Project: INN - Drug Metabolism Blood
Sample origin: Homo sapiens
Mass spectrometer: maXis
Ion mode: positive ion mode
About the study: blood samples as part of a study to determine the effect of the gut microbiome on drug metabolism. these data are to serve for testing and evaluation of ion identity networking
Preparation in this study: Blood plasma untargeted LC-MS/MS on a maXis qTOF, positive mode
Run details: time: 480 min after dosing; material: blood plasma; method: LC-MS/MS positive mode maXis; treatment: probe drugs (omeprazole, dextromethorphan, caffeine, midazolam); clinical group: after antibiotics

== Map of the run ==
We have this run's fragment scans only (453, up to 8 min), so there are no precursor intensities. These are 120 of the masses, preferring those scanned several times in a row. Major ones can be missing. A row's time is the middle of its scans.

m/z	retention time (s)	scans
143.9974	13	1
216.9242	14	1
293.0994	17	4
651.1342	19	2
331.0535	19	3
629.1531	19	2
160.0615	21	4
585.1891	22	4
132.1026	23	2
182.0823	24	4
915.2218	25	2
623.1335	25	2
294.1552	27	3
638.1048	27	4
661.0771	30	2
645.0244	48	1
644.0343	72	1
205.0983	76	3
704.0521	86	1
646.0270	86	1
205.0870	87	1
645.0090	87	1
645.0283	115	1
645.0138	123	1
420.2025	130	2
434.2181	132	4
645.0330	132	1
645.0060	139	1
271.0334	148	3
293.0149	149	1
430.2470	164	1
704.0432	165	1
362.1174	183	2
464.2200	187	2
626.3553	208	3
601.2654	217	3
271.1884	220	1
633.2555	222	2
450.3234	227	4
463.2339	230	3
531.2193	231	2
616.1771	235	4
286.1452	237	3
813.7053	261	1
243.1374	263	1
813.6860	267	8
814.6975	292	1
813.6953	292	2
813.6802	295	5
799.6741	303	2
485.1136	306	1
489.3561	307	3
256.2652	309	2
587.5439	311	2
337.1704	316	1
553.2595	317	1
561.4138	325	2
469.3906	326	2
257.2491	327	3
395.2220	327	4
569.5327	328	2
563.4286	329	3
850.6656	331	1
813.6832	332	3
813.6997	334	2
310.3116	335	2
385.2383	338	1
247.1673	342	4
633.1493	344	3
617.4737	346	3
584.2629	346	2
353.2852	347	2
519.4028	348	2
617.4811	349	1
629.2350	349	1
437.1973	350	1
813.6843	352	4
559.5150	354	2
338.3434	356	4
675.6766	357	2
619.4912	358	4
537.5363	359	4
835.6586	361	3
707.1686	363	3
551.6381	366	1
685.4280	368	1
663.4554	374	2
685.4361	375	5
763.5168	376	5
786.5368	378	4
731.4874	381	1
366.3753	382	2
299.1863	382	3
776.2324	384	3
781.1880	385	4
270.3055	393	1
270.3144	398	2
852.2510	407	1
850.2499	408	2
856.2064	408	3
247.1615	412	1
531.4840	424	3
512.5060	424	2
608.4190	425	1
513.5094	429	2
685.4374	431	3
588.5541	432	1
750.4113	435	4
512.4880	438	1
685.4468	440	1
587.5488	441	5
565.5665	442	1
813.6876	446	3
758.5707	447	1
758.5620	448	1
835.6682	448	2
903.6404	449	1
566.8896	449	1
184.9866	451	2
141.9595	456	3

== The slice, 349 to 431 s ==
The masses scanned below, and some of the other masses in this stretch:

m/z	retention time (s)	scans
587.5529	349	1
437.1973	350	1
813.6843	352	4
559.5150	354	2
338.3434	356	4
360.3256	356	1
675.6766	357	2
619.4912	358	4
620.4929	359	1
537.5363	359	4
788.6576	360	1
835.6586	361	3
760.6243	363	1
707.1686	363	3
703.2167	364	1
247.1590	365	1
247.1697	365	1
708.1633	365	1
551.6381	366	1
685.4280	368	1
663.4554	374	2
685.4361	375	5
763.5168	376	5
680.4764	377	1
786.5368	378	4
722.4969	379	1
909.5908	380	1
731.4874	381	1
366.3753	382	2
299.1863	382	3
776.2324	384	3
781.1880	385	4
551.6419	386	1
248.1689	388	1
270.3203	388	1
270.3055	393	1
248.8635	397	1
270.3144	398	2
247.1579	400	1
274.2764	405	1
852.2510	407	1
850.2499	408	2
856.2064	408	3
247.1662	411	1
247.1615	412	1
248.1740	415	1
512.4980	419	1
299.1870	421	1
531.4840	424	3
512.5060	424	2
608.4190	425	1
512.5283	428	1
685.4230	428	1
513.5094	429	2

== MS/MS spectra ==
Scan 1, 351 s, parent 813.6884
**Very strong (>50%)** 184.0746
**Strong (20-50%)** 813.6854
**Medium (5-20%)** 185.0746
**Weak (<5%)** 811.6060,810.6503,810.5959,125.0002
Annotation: [M+H]+ of SM 42:2;O2, C47H93N2O6P (rule-based lipid annotation).

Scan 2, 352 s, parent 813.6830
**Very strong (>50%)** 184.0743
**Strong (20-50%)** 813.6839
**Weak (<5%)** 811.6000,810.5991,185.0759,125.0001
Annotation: [M+H]+ of SM 42:2;O2, C47H93N2O6P (rule-based lipid annotation). Only the total of carbons and double bonds is known.

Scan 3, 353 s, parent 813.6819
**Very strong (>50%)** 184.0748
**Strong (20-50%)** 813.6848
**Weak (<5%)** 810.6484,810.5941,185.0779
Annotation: [M+H]+ of SM 42:2;O2, C47H93N2O6P (rule-based lipid annotation). Sum composition; the individual chains are not resolved.

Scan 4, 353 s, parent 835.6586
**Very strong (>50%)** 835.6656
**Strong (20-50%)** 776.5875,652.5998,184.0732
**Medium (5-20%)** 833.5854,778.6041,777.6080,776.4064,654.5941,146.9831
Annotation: Neutral losses: C3H9N to 776.5875. Tentative composition C47H93N2NaO6P+. Another ion of the same compound would help confirm this.

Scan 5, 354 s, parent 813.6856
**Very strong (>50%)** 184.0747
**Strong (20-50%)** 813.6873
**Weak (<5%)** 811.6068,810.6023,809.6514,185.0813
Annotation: Fragments are those of a sphingomyelin. Mass fits SM 42:2;O2, C47H93N2O6P, as [M+H]+. Sum composition; the individual chains are not resolved.

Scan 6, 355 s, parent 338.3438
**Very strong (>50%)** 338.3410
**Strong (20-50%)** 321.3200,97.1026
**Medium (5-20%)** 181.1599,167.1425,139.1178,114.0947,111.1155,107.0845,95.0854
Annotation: Ion formula C22H44NO+; adduct and structure open. A better scan would help confirm this.

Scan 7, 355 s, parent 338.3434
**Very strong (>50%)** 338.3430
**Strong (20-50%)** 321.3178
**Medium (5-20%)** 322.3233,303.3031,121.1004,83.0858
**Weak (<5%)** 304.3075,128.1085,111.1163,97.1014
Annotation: Ion formula C22H44NO+; adduct and structure open. Class: Fatty Acyls.

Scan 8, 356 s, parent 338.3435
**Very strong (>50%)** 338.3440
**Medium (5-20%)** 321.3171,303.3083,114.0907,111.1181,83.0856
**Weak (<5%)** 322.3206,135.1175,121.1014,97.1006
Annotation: Peaks explained: 321.3171 C22H41O+, 303.3083 C22H39+. Ion formula C22H44NO+; adduct and structure open.

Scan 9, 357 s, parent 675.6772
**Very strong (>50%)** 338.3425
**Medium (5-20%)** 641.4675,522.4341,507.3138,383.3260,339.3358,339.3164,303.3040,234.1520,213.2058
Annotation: Ion formula C44H87N2O2+; adduct and structure open. A better scan would help confirm this.

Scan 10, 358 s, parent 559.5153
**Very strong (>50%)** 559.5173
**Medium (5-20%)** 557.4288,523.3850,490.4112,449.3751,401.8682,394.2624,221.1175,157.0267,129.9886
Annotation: Tentative composition C34H68N2NaO2+. Another ion of the same compound would help confirm this.

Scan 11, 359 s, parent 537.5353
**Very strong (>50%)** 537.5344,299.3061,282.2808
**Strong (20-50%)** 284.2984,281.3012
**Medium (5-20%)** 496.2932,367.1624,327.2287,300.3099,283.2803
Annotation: Tentative composition C34H69N2O2+.
Chance of each structure for C34H68N2O2 [M+H]+: N-[2-(hexadecanoylamino)ethyl]hexadecanamide, CCCCCCCCCCCCCCCC(=O)NCCNC(=O)CCCCCCCCCCCCCCC: 26% | other: 74%

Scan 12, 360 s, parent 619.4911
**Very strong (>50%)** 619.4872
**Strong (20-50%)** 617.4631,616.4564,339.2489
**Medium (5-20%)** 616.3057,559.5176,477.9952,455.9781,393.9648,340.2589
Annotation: Tentative composition C36H68NaO6+. Another ion of the same compound would help confirm this. Much of the strong signal is not assigned to this ion.

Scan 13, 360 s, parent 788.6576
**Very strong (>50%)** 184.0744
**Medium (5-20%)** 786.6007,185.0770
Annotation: [M+H]+ of PC O-37:1, C45H90NO7P (rule-based lipid annotation).

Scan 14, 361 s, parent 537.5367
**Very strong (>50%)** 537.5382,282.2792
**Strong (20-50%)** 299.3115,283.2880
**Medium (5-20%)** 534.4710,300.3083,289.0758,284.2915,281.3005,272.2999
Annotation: [M+H]+ of C34H68N2O2; a weak lead is N-[2-(hexadecanoylamino)ethyl]hexadecanamide, CCCCCCCCCCCCCCCC(=O)NCCNC(=O)CCCCCCCCCCCCCCC or something close to it. Class: Fatty Acyls. A better scan would help confirm this.

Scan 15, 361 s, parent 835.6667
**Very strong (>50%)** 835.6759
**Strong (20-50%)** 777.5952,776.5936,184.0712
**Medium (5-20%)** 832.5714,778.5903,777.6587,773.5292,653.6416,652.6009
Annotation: Neutral losses: C3H9N to 776.5936. Ion formula C47H93N2NaO6P+; adduct and structure open. Another ion of the same compound would help confirm this.

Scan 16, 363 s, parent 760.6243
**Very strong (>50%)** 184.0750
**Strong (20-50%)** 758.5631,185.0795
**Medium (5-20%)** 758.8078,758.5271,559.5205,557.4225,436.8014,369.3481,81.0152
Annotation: Lipid: PC O-35:1 (C43H86NO7P, [M+H]+). Sum composition; the individual chains are not resolved.

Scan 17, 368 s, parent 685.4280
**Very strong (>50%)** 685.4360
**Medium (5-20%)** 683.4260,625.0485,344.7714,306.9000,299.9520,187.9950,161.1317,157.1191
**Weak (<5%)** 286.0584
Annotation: Tentative composition C42H63NaO4P+. Another ion of the same compound would help confirm this.

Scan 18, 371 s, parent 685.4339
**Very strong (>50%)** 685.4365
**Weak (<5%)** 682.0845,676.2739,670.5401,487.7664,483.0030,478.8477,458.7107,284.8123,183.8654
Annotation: Ion formula C42H63NaO4P+; adduct and structure open. Another ion of the same compound would help confirm this.

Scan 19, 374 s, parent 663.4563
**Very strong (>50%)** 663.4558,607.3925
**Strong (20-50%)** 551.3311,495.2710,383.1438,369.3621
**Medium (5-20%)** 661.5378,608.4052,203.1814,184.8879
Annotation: Neutral losses: C4H8 to 607.3925. [M+H]+ of C42H63O4P; a weak lead is Tris(2,4-di-tert-butylphenyl)phosphate, CC(C)(C)c1ccc(OP(=O)(Oc2ccc(C(C)(C)C)cc2C(C)(C)C)Oc2ccc(C(C)(C)C)cc2C(C)(C)C)c(C(C)(C)C)c1 or something close to it.

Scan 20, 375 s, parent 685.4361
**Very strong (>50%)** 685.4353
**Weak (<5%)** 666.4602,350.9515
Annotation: Elutes with scan 19, and together they fit one molecule, C42H63O4P, as [M+H]+ there and [M+Na]+ here. That would make the ion C42H63NaO4P+.

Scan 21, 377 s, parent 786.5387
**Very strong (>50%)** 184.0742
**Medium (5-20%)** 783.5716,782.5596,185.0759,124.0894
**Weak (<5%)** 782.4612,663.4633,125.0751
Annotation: Tentative composition C42H77NO10P+. A better scan would help confirm this.

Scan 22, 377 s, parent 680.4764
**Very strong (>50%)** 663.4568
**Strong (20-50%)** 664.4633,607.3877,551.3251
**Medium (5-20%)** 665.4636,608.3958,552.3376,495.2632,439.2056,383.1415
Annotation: [M+NH4]+ of C42H63O4P; best candidate, uncertain: Tris(2,4-di-tert-butylphenyl)phosphate, CC(C)(C)c1ccc(OP(=O)(Oc2ccc(C(C)(C)C)cc2C(C)(C)C)Oc2ccc(C(C)(C)C)cc2C(C)(C)C)c(C(C)(C)C)c1.
Chance of each structure for C42H63O4P [M+NH4]+: Tris(2,4-di-tert-butylphenyl)phosphate, CC(C)(C)c1ccc(OP(=O)(Oc2ccc(C(C)(C)C)cc2C(C)(C)C)Oc2ccc(C(C)(C)C)cc2C(C)(C)C)c(C(C)(C)C)c1: 61% | other: 39%

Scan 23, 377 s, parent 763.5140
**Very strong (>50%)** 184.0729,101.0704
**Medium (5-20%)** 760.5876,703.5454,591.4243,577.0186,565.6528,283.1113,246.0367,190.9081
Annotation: Fragments with one fitting formula: 101.0704 C4H9N2O+.

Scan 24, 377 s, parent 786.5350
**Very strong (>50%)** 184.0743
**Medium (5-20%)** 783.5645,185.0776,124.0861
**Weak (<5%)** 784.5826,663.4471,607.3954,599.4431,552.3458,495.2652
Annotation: Tentative composition C42H77NO10P+. Class: Glycerophospholipids. A better scan would help confirm this.

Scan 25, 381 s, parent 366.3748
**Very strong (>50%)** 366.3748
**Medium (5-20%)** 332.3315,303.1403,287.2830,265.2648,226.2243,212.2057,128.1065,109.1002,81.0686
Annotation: Tentative composition C24H48NO+. A better scan would help confirm this.

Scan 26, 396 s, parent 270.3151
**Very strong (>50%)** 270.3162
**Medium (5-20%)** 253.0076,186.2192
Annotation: Tentative composition C18H40N+. A better scan would help confirm this.

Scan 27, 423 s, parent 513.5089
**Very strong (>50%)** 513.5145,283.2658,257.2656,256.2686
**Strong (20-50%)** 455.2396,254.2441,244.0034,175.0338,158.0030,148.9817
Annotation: Tentative composition C32H66NO3+. What was isolated is the M+1 isotope of that ion.

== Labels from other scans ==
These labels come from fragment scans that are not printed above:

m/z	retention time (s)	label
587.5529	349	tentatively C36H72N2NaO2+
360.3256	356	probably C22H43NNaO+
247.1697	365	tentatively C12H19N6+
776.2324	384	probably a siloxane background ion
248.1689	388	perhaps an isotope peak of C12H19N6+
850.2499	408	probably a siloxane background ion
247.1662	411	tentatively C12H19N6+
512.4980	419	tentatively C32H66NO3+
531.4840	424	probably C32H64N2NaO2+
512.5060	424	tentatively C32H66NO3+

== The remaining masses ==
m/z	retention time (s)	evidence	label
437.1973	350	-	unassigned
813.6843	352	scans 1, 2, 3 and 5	SM 42:2;O2, C47H93N2O6P [M+H]+
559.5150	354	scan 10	tentatively C34H68N2NaO2+
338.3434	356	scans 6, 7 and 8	probably C22H44NO+
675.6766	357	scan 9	probably C44H87N2O2+
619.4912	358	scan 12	tentatively C36H68NaO6+ (the spectrum may be mixed)
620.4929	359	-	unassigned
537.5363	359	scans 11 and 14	tentatively N-[2-(hexadecanoylamino)ethyl]hexadecanamide or an isomer, C34H68N2O2 [M+H]+, usually a lab contaminant
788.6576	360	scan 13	PC O-37:1, C45H90NO7P [M+H]+
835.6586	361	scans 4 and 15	tentatively C47H93N2NaO6P+
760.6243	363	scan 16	PC O-35:1, C43H86NO7P [M+H]+
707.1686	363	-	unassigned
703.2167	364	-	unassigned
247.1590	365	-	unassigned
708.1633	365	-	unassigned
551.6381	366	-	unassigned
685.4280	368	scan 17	tentatively C42H63NaO4P+
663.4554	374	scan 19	tentatively Tris(2,4-di-tert-butylphenyl)phosphate or an isomer, C42H63O4P [M+H]+, usually a lab contaminant
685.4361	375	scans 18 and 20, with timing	probably [M+Na]+ of the molecule that gives 663.4554 (tentatively Tris(2,4-di-tert-butylphenyl)phosphate or an isomer), usually a lab contaminant
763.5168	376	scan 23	unassigned
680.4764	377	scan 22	tentatively Tris(2,4-di-tert-butylphenyl)phosphate, C42H63O4P [M+NH4]+, usually a lab contaminant
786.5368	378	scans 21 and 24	tentatively C42H77NO10P+
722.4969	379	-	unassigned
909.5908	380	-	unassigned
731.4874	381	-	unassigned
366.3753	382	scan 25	tentatively C24H48NO+
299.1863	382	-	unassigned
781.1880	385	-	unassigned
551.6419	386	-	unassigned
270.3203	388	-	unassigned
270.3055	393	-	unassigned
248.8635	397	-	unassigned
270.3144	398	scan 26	tentatively C18H40N+
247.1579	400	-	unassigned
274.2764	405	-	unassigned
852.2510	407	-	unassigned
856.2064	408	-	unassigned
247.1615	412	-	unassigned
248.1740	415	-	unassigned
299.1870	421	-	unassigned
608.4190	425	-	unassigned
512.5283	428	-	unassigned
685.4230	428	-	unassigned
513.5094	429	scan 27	perhaps an isotope peak of C32H66NO3+

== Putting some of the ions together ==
- At 374 s, 2 masses probably come from one molecule, tentatively Tris(2,4-di-tert-butylphenyl)phosphate or an isomer (C42H63O4P), usually a lab contaminant: 663.4554 [M+H]+ and 685.4361 [M+Na]+.